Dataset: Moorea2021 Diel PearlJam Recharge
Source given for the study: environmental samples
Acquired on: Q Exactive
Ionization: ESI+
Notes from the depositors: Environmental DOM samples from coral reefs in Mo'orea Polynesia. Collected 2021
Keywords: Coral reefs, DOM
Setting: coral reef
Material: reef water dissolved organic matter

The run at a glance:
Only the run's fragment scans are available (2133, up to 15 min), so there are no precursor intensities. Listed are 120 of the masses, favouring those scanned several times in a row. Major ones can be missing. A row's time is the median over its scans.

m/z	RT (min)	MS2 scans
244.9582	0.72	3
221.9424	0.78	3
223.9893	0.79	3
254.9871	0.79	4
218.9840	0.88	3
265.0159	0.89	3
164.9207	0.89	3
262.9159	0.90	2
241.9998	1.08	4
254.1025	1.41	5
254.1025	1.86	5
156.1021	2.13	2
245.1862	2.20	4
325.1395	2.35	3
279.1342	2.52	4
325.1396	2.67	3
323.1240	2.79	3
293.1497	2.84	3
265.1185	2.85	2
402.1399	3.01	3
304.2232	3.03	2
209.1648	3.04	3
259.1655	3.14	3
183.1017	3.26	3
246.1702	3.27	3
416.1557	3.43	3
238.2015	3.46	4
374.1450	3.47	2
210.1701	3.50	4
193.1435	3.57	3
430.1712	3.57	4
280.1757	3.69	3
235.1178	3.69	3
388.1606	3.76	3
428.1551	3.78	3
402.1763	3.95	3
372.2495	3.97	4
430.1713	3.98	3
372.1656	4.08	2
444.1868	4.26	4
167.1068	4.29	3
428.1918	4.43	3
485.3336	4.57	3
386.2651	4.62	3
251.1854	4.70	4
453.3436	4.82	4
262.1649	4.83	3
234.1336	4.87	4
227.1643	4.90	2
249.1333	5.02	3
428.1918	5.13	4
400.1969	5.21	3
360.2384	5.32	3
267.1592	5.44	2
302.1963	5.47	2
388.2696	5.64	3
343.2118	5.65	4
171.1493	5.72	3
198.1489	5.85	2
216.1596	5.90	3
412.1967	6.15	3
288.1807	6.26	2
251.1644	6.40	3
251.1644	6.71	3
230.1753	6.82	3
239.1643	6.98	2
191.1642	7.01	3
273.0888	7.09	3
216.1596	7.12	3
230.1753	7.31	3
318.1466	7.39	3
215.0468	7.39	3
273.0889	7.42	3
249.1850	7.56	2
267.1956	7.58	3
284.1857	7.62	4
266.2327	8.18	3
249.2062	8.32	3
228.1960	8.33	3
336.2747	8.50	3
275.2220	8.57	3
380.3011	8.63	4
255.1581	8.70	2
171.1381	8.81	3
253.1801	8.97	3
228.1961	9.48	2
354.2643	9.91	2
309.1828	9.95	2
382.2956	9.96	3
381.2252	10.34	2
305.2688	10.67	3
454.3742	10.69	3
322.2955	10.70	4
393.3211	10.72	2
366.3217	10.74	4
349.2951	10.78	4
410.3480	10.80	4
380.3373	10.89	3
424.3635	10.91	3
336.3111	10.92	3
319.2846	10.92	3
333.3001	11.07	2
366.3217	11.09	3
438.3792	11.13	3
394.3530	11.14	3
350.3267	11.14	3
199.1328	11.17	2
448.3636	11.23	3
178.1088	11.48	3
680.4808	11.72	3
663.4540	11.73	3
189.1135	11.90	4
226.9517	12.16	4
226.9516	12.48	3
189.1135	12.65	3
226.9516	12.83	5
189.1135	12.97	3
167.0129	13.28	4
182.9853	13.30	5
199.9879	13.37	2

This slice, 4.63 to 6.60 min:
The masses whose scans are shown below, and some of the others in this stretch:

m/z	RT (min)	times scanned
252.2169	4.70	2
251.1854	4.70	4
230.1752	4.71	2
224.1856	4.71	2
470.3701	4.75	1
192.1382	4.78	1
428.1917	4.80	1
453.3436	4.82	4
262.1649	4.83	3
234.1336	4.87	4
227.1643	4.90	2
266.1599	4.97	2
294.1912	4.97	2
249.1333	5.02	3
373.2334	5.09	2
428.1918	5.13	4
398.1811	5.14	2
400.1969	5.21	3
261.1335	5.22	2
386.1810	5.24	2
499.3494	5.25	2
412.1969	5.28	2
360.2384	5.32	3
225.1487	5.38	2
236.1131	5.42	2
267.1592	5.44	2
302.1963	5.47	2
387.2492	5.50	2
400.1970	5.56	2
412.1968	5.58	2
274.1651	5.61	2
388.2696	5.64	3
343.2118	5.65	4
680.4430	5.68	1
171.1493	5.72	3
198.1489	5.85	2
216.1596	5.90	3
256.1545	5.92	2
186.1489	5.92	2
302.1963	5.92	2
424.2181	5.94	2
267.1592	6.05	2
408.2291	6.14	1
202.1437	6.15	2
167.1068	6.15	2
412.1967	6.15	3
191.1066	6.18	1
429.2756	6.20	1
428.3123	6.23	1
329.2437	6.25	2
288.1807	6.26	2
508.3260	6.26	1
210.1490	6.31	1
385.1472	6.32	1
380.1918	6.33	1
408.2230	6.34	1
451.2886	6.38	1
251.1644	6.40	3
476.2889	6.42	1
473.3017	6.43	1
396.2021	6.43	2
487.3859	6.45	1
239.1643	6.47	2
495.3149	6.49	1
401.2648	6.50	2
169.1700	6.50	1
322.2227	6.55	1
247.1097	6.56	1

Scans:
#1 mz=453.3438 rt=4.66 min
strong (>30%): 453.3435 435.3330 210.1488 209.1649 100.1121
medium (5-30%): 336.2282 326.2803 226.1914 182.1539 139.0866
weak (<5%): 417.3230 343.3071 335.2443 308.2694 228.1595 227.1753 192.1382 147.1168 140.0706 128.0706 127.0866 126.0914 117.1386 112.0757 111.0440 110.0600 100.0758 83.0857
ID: Composition C24H45N4O4+; not identified further. (p = 1.00).
Peak formulas, by exact mass: 453.3435: C24H45N4O4+ (precursor) | 435.3330: C24H43N4O3+ (H2O lost) | 417.3230: C24H41N4O2+ (2 H2O lost) | 336.2282: C18H30N3O3+ | 326.2803: C18H36N3O2+ | 228.1595: C12H22NO3+ | 227.1753: C12H23N2O2+ | 226.1914: C12H24N3O+ | 210.1488: C12H20NO2+ | 209.1649: C12H21N2O+ | 182.1539: C11H20NO+ | 140.0706: C7H10NO2+ | 139.0866: C7H11N2O+ | 128.0706: C6H10NO2+ | 127.0866: C6H11N2O+ | 111.0440: C6H7O2+ | 100.1121: C6H14N+ | 83.0857: C6H11+

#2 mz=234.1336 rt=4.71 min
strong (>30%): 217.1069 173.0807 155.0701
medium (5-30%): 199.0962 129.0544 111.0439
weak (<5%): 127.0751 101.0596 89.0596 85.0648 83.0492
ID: Composition C10H20NO5+; not identified further. (p = 1.00).
Peak formulas, by exact mass: 217.1069: C10H17O5+ (NH3 lost) | 199.0962: C10H15O4+ (H2O + NH3 lost) | 173.0807: C8H13O4+ (C2H7NO lost) | 155.0701: C8H11O3+ | 129.0544: C6H9O3+ | 111.0439: C6H7O2+ | 101.0596: C5H9O2+ | 83.0492: C5H7O+

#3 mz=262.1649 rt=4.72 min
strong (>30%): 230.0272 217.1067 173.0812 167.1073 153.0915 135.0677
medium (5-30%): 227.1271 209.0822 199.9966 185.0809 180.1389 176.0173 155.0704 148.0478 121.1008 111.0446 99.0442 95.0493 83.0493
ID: Composition C12H24NO5+; not identified further. (p = 0.97).
Peak formulas, by exact mass: 227.1271: C12H19O4+ (H2O + NH3 lost) | 217.1067: C10H17O5+ (C2H7N lost) | 185.0809: C9H13O4+ | 180.1389: C11H18NO+ | 173.0812: C8H13O4+ (C4H11NO lost) | 167.1073: C10H15O2+ | 153.0915: C9H13O2+ | 121.1008: C9H13+ | 111.0446: C6H7O2+ | 99.0442: C5H7O2+ | 95.0493: C6H7O+ | 83.0493: C5H7O+

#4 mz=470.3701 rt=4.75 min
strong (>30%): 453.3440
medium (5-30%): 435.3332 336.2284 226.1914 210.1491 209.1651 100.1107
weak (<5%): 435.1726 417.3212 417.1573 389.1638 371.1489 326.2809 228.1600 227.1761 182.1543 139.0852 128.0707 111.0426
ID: [M+NH4]+ of C24H44N4O4; best candidate, uncertain: O=C1CCCCC(=O)NCCCCCCNC(=O)CCCCC(=O)NCCCCCCN1. (p = 0.68). Class: Lactams.
Ranked candidates for C24H44N4O4 [M+NH4]+: 68% O=C1CCCCC(=O)NCCCCCCNC(=O)CCCCC(=O)NCCCCCCN1 | 32% none of these
Peak formulas, by exact mass: 453.3440: C24H45N4O4+ (NH3 lost) | 435.3332: C24H43N4O3+ (H2O + NH3 lost) | 226.1914: C12H24N3O+ | 210.1491: C12H20NO2+ | 209.1651: C12H21N2O+

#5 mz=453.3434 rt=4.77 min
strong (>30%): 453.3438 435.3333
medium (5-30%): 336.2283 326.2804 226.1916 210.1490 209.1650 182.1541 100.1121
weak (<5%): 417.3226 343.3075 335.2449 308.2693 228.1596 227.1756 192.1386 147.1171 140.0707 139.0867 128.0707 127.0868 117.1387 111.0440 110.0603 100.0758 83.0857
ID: Comes out with scan 4, and the two masses fit one molecule, C24H44N4O4, as [M+NH4]+ there and [M+H]+ here. The ion is then C24H45N4O4+.
Peak formulas, by exact mass: 453.3438: C24H45N4O4+ (precursor) | 435.3333: C24H43N4O3+ (H2O lost) | 417.3226: C24H41N4O2+ (2 H2O lost) | 336.2283: C18H30N3O3+ | 335.2449: C18H31N4O2+ | 326.2804: C18H36N3O2+ | 228.1596: C12H22NO3+ | 227.1756: C12H23N2O2+ | 226.1916: C12H24N3O+ | 210.1490: C12H20NO2+ | 209.1650: C12H21N2O+ | 182.1541: C11H20NO+ | 139.0867: C7H11N2O+ | 128.0707: C6H10NO2+ | 127.0868: C6H11N2O+ | 111.0440: C6H7O2+ | 100.1121: C6H14N+ | 83.0857: C6H11+

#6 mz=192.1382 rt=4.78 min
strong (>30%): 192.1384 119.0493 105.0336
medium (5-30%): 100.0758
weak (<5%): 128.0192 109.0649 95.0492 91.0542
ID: Composition C12H18NO+; not identified further. (p = 1.00).
Peak formulas, by exact mass: 192.1384: C12H18NO+ (precursor) | 119.0493: C8H7O+ (C4H11N lost) | 105.0336: C7H5O+ (C5H13N lost) | 100.0758: C5H10NO+ (C7H8 lost)

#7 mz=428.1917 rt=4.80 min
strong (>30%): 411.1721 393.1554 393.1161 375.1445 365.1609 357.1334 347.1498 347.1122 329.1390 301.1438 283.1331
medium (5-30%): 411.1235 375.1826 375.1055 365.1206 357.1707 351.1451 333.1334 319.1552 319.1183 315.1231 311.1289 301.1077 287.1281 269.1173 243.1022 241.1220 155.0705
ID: Likely formula C20H26O9 ([M+NH4]+, ion C20H30NO9+). (p = 0.98).
Peak formulas, by exact mass: 393.1554: C20H25O8+ (H2O + NH3 lost) | 375.1445: C20H23O7+ (2 H2O + NH3 lost) | 365.1609: C19H25O7+ (CH5NO2 lost) | 357.1334: C20H21O6+ | 351.1451: C18H23O7+ (C2H7NO2 lost) | 347.1498: C19H23O6+ | 347.1122: C18H19O7+ | 333.1334: C18H21O6+ | 329.1390: C19H21O5+ | 319.1552: C18H23O5+ | 319.1183: C17H19O6+ | 315.1231: C18H19O5+ | 311.1289: C19H19O4+ | 301.1438: C18H21O4+ | 301.1077: C17H17O5+ | 287.1281: C17H19O4+ | 283.1331: C18H19O3+ | 269.1173: C17H17O3+ | 155.0705: C8H11O3+

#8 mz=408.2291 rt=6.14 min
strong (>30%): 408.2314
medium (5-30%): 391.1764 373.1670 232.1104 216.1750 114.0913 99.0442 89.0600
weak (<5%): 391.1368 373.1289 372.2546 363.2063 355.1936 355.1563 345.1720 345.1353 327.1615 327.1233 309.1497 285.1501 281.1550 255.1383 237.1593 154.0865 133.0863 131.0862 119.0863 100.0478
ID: Small ions: 154.0865 C8H12NO2+, 133.0863 C6H13O3+, 114.0913 C6H12NO+, 99.0442 C5H7O2+, 89.0600 C4H9O2+. Often a marker: 133.0863 (polyethylene glycol unit), 89.0600 (polyethylene glycol unit); isomers are possible.

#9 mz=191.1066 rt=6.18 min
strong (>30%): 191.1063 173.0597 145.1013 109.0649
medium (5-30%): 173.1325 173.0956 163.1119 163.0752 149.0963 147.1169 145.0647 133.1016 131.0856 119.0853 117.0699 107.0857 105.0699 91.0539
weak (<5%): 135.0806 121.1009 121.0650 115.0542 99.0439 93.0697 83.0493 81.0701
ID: Composition C12H15O2+; not identified further. (p = 1.00).
Peak formulas, by exact mass: 191.1063: C12H15O2+ (precursor) | 173.0956: C12H13O+ (H2O lost) | 163.1119: C11H15O+ (CO lost) | 163.0752: C10H11O2+ (C2H4 lost) | 149.0963: C10H13O+ (C2H2O lost) | 147.1169: C11H15+ (CO2 lost) | 145.1013: C11H13+ (CH2O2 lost) | 145.0647: C10H9O+ (C2H6O lost) | 135.0806: C9H11O+ (C3H4O lost) | 133.1016: C10H13+ (C2H2O2 lost) | 131.0856: C10H11+ (C2H4O2 lost) | 119.0853: C9H11+ (C3H4O2 lost) | 117.0699: C9H9+ (C3H6O2 lost) | 115.0542: C9H7+ (C3H8O2 lost) | 109.0649: C7H9O+ (C5H6O lost) | 107.0857: C8H11+ (C4H4O2 lost) | 105.0699: C8H9+ (C4H6O2 lost) | 91.0539: C7H7+

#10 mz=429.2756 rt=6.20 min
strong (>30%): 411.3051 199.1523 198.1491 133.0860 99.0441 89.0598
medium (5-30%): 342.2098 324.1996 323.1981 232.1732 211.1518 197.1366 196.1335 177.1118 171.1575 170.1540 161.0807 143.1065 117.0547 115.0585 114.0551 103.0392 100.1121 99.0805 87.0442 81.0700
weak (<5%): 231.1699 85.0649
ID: Small ions: 170.1540 C10H20NO+, 143.1065 C8H15O2+, 133.0860 C6H13O3+, 117.0547 C5H9O3+, 114.0551 C5H8NO2+, 103.0392 C4H7O3+, 100.1121 C6H14N+, 99.0805 C6H11O+, 99.0441 C5H7O2+, 89.0598 C4H9O2+, 87.0442 C4H7O2+, 81.0700 C6H9+. Often a marker: 133.0860 (polyethylene glycol unit), 89.0598 (polyethylene glycol unit); isomers are possible.

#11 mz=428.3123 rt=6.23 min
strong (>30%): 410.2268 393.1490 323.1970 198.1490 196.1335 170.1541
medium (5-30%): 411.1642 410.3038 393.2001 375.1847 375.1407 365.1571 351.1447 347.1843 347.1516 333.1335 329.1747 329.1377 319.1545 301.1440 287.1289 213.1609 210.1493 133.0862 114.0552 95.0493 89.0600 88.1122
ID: Likely formula C22H41N3O5 ([M+H]+, ion C22H42N3O5+).

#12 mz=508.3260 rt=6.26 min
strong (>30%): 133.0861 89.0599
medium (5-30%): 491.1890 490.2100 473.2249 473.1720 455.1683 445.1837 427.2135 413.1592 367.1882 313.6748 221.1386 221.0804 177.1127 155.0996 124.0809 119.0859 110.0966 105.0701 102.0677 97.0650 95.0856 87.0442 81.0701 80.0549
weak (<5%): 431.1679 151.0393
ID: Tentative composition C28H46NO7+. A better scan would help confirm this. (p = 0.69).
Peak formulas, by exact mass: 221.0804: C12H13O4+ | 151.0393: C8H7O3+ | 119.0859: C9H11+ | 110.0966: C7H12N+ | 105.0701: C8H9+ | 97.0650: C6H9O+ | 95.0856: C7H11+ | 87.0442: C4H7O2+ | 81.0701: C6H9+

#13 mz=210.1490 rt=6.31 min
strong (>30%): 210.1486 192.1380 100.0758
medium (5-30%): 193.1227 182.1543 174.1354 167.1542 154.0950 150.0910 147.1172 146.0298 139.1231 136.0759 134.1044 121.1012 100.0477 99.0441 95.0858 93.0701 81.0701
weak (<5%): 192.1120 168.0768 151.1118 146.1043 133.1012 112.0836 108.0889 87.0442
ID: Composition C12H20NO2+; not identified further. A better scan would help confirm this. (p = 0.98).
Peak formulas, by exact mass: 210.1486: C12H20NO2+ (precursor) | 193.1227: C12H17O2+ (NH3 lost) | 192.1380: C12H18NO+ (H2O lost) | 182.1543: C11H20NO+ (CO lost) | 151.1118: C10H15O+ (C2H5NO lost) | 150.0910: C9H12NO+ (C3H8O lost) | 147.1172: C11H15+ (CH5NO2 lost) | 136.0759: C8H10NO+ (C4H10O lost) | 133.1012: C10H13+ (C2H7NO2 lost) | 121.1012: C9H13+ (C3H7NO2 lost) | 100.0758: C5H10NO+ | 99.0441: C5H7O2+ | 95.0858: C7H11+ | 93.0701: C7H9+ | 87.0442: C4H7O2+ | 81.0701: C6H9+

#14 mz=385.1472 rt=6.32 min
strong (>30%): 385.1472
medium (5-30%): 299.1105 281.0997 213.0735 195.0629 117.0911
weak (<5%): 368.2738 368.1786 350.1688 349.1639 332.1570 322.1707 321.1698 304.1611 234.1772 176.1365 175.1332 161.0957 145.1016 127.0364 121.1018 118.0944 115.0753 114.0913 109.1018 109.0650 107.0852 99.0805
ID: Tentatively CC(O)CC(=O)OC(C)CC(=O)OC(C)CC(=O)OC(C)CC(=O)O or a related isomer (C16H26O9, [M+Na]+). (p = 0.51). Class: Carboxylic acids and derivatives.
Ranked candidates for C16H26O9 [M+Na]+: 40% CC(O)CC(=O)OC(C)CC(=O)OC(C)CC(=O)OC(C)CC(=O)O | 60% none of these
Peak formulas, by exact mass: 385.1472: C16H26NaO9+ (precursor) | 299.1105: C12H20NaO7+ (C4H6O2 lost) | 281.0997: C12H18NaO6+ | 213.0735: C8H14NaO5+ | 195.0629: C8H12NaO4+ | 175.1332: C9H19O3+ | 127.0364: C4H8NaO3+ | 117.0911: C6H13O2+ | 107.0852: C8H11+

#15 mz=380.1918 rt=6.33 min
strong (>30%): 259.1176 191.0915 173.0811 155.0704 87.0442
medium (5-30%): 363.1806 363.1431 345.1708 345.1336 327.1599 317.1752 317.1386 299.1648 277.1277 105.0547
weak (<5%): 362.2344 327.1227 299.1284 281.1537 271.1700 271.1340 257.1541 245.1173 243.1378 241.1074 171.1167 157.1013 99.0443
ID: Comes out with scan 14, and together they fit one molecule, C16H26O9, as [M+Na]+ there and [M+NH4]+ here. [M+NH4]+ of C16H26O9; best candidate, uncertain: CC(O)CC(=O)OC(C)CC(=O)OC(C)CC(=O)OC(C)CC(=O)O. (p = 0.70).
Ranked candidates for C16H26O9 [M+NH4]+: 70% CC(O)CC(=O)OC(C)CC(=O)OC(C)CC(=O)OC(C)CC(=O)O | 30% none of these
Peak formulas, by exact mass: 277.1277: C12H21O7+ | 259.1176: C12H19O6+ | 191.0915: C8H15O5+ | 173.0811: C8H13O4+ | 155.0704: C8H11O3+ | 105.0547: C4H9O3+ | 87.0442: C4H7O2+

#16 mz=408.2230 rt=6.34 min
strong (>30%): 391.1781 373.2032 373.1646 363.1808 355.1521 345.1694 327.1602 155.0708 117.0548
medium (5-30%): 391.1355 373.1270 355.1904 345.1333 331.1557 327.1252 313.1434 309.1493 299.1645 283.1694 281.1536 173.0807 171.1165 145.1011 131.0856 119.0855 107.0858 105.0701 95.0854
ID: Composition C18H34NO9+; not identified further. A better scan would help confirm this. Some main peaks are unassigned, so the spectrum may be mixed.

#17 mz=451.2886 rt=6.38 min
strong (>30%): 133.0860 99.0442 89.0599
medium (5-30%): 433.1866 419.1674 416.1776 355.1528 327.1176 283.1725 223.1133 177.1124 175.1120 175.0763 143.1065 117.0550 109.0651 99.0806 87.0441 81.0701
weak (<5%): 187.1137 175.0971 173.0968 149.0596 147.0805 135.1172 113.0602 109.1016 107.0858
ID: Small ions: 143.1065 C8H15O2+, 133.0860 C6H13O3+, 117.0550 C5H9O3+, 109.0651 C7H9O+, 99.0806 C6H11O+, 99.0442 C5H7O2+, 89.0599 C4H9O2+, 87.0441 C4H7O2+, 81.0701 C6H9+. Often a marker: 133.0860 (polyethylene glycol unit), 89.0599 (polyethylene glycol unit); isomers are possible.

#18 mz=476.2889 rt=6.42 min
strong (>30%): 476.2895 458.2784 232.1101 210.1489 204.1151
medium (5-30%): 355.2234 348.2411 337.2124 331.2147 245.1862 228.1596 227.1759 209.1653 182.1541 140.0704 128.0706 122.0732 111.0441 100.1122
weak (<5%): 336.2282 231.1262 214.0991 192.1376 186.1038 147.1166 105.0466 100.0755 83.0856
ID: Candidate ion formulas, none certain: C27H39N3NaO3+, score 0.26. Neutral losses: H2O to 458.2784. Small ions: 140.0704 C7H10NO2+, 128.0706 C6H10NO2+, 111.0441 C6H7O2+, 100.1122 C6H14N+.

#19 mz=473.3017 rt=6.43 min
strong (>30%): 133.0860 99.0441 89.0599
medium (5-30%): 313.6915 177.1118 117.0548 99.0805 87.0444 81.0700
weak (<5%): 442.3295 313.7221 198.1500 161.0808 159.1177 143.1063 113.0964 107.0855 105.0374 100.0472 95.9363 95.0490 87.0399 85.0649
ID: Candidate ion formulas, none certain: C25H46O6P+, score 0.09. Small ions: 133.0860 C6H13O3+, 117.0548 C5H9O3+, 99.0805 C6H11O+, 99.0441 C5H7O2+, 89.0599 C4H9O2+, 87.0444 C4H7O2+, 81.0700 C6H9+. Often a marker: 133.0860 (polyethylene glycol unit), 89.0599 (polyethylene glycol unit); isomers are possible.

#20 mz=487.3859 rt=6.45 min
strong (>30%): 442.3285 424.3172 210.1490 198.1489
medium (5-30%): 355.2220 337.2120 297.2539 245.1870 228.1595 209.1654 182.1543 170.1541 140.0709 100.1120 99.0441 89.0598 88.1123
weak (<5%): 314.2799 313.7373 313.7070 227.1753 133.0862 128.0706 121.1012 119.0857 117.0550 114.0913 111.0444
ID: Likely formula C25H47N3O5 ([M+NH4]+, ion C25H51N4O5+). (p = 0.86).
Peak formulas, by exact mass: 442.3285: C23H44N3O5+ (C2H7N lost) | 424.3172: C23H42N3O4+ | 314.2799: C17H36N3O2+ | 297.2539: C17H33N2O2+ | 245.1870: C12H25N2O3+ | 228.1595: C12H22NO3+ | 210.1490: C12H20NO2+ | 209.1654: C12H21N2O+ | 198.1489: C11H20NO2+ | 182.1543: C11H20NO+ | 170.1541: C10H20NO+ | 140.0709: C7H10NO2+ | 128.0706: C6H10NO2+ | 119.0857: C9H11+ | 100.1120: C6H14N+ | 99.0441: C5H7O2+ | 88.1123: C5H14N+

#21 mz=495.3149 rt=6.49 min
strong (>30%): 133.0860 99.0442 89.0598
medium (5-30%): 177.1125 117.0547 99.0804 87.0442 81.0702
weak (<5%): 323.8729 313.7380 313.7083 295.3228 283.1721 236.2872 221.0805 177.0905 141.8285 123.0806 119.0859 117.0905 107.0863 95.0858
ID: Small ions: 133.0860 C6H13O3+, 117.0547 C5H9O3+, 99.0804 C6H11O+, 99.0442 C5H7O2+, 89.0598 C4H9O2+, 87.0442 C4H7O2+, 81.0702 C6H9+. Often a marker: 133.0860 (polyethylene glycol unit), 89.0598 (polyethylene glycol unit); isomers are possible.

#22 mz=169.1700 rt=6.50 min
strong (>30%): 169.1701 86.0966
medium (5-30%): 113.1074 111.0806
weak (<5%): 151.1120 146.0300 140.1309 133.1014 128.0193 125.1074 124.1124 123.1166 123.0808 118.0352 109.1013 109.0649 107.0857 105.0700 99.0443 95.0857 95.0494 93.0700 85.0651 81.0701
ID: Likely formula C10H20N2 ([M+H]+, ion C10H21N2+). (p = 0.86).
Peak formulas, by exact mass: 169.1701: C10H21N2+ (precursor) | 125.1074: C7H13N2+ (C3H8 lost) | 113.1074: C6H13N2+ (C4H8 lost) | 86.0966: C5H12N+ (C5H9N lost)

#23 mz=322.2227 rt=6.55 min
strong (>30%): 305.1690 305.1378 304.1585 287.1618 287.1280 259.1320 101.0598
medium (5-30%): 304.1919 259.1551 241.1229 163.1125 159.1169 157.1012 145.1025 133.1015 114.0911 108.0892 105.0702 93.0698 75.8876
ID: Tentative composition C15H32NO6+. A better scan would help confirm this.

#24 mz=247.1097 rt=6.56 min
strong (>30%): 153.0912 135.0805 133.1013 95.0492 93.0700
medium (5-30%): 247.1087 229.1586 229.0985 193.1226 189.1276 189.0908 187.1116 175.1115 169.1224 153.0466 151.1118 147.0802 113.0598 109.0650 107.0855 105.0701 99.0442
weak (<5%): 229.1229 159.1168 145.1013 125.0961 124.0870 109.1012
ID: Tentative composition C13H20KO2+. Another ion of the same compound would help confirm this. (p = 0.58).
Peak formulas, by exact mass: 247.1087: C13H20KO2+ (precursor) | 229.0985: C13H18KO+ (H2O lost) | 193.1226: C12H17O2+ (CH3K lost) | 189.1276: C13H17O+ | 175.1115: C12H15O+ | 169.1224: C10H17O2+ (C3H3K lost) | 153.0912: C9H13O2+ (C4H7K lost) | 151.1118: C10H15O+ (C3H5KO lost) | 147.0802: C10H11O+ | 145.1013: C11H13+ | 135.0805: C9H11O+ | 133.1013: C10H13+ | 113.0598: C6H9O2+ | 109.0650: C7H9O+ | 107.0855: C8H11+ | 105.0701: C8H9+ | 99.0442: C5H7O2+ | 95.0492: C6H7O+ | 93.0700: C7H9+

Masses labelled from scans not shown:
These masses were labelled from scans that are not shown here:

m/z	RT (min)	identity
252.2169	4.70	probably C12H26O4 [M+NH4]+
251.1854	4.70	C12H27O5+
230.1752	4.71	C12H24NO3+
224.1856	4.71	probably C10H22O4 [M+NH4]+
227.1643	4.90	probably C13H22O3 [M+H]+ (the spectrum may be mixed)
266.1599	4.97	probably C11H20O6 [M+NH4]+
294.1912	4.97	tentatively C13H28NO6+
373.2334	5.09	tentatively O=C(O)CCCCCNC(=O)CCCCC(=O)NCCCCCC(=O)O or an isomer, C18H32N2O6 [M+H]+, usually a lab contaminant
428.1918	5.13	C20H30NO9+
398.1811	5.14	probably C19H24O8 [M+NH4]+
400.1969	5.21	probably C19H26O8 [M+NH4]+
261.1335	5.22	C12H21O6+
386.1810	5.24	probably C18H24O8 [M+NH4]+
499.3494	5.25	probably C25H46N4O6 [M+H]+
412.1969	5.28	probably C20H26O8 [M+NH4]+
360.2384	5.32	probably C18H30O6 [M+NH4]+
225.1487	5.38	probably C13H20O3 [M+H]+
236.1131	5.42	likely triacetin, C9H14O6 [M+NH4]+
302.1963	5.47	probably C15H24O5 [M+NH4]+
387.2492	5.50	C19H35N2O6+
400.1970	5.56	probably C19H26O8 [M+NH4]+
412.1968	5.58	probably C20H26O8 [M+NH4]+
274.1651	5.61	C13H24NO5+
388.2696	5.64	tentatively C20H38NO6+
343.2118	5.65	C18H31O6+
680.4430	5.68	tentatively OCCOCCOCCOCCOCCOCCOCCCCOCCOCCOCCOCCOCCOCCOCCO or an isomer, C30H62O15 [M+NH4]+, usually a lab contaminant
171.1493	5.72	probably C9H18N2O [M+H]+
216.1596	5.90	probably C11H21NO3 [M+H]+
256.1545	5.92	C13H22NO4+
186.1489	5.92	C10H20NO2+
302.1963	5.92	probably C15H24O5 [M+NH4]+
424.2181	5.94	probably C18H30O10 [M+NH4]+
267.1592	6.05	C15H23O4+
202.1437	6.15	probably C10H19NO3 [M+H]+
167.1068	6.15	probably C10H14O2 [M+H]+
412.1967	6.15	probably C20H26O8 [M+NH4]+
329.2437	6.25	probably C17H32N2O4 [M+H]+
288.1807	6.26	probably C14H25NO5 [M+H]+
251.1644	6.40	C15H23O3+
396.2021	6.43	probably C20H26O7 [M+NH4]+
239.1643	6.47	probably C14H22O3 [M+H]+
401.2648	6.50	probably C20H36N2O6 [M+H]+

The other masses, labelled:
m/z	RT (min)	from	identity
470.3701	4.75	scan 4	tentatively O=C1CCCCC(=O)NCCCCCCNC(=O)CCCCC(=O)NCCCCCCN1, C24H44N4O4 [M+NH4]+, usually a lab contaminant
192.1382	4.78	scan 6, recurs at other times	C12H18NO+ (perhaps background, or a peak's tail)
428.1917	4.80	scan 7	probably C20H26O9 [M+NH4]+
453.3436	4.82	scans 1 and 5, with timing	probably [M+H]+ of the molecule that gives 470.3701 (tentatively O=C1CCCCC(=O)NCCCCCCNC(=O)CCCCC(=O)NCCCCCCN1), usually a lab contaminant
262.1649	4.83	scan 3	C12H24NO5+
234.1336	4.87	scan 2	C10H20NO5+
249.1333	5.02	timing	probably [M+H]+ of the molecule that gives 266.1599 (C11H20O6)
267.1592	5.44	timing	probably [M+H-H2O]+ of the molecule that gives 302.1963 (C15H24O5)
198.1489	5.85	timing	probably [M+H-H2O]+ of the molecule that gives 216.1596 (C11H21NO3)
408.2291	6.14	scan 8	unassigned
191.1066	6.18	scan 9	C12H15O2+
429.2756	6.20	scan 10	unassigned
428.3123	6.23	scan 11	probably C22H41N3O5 [M+H]+
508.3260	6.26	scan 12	tentatively C28H46NO7+
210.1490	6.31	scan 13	probably C12H20NO2+
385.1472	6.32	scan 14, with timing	probably [M+Na]+ of the molecule that gives 380.1918 (C16H26O9)
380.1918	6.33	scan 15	tentatively CC(O)CC(=O)OC(C)CC(=O)OC(C)CC(=O)OC(C)CC(=O)O, C16H26O9 [M+NH4]+
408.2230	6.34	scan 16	probably C18H34NO9+ (the spectrum may be mixed)
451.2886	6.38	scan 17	unassigned
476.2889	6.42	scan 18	unassigned
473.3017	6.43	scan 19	unassigned
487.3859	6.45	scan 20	probably C25H47N3O5 [M+NH4]+
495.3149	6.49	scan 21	unassigned
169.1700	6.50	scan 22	probably C10H20N2 [M+H]+
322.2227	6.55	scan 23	tentatively C15H32NO6+
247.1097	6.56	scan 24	tentatively C13H20KO2+

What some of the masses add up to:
- At 4.75 min, 2 masses probably come from one molecule, tentatively O=C1CCCCC(=O)NCCCCCCNC(=O)CCCCC(=O)NCCCCCCN1 (C24H44N4O4), usually a lab contaminant: 470.3701 [M+NH4]+ and 453.3436 [M+H]+.
- At 4.97 min, 2 masses probably come from one molecule, C11H20O6: 266.1599 [M+NH4]+ and 249.1333 [M+H]+.
- At 5.47 min, 2 masses probably come from one molecule, C15H24O5: 302.1963 [M+NH4]+ and 267.1592 [M+H-H2O]+.
- At 5.90 min, 2 masses probably come from one molecule, C11H21NO3: 216.1596 [M+H]+ and 198.1489 [M+H-H2O]+.
- At 6.33 min, 2 masses probably come from one molecule, tentatively CC(O)CC(=O)OC(C)CC(=O)OC(C)CC(=O)OC(C)CC(=O)O (C16H26O9): 380.1918 [M+NH4]+ and 385.1472 [M+Na]+.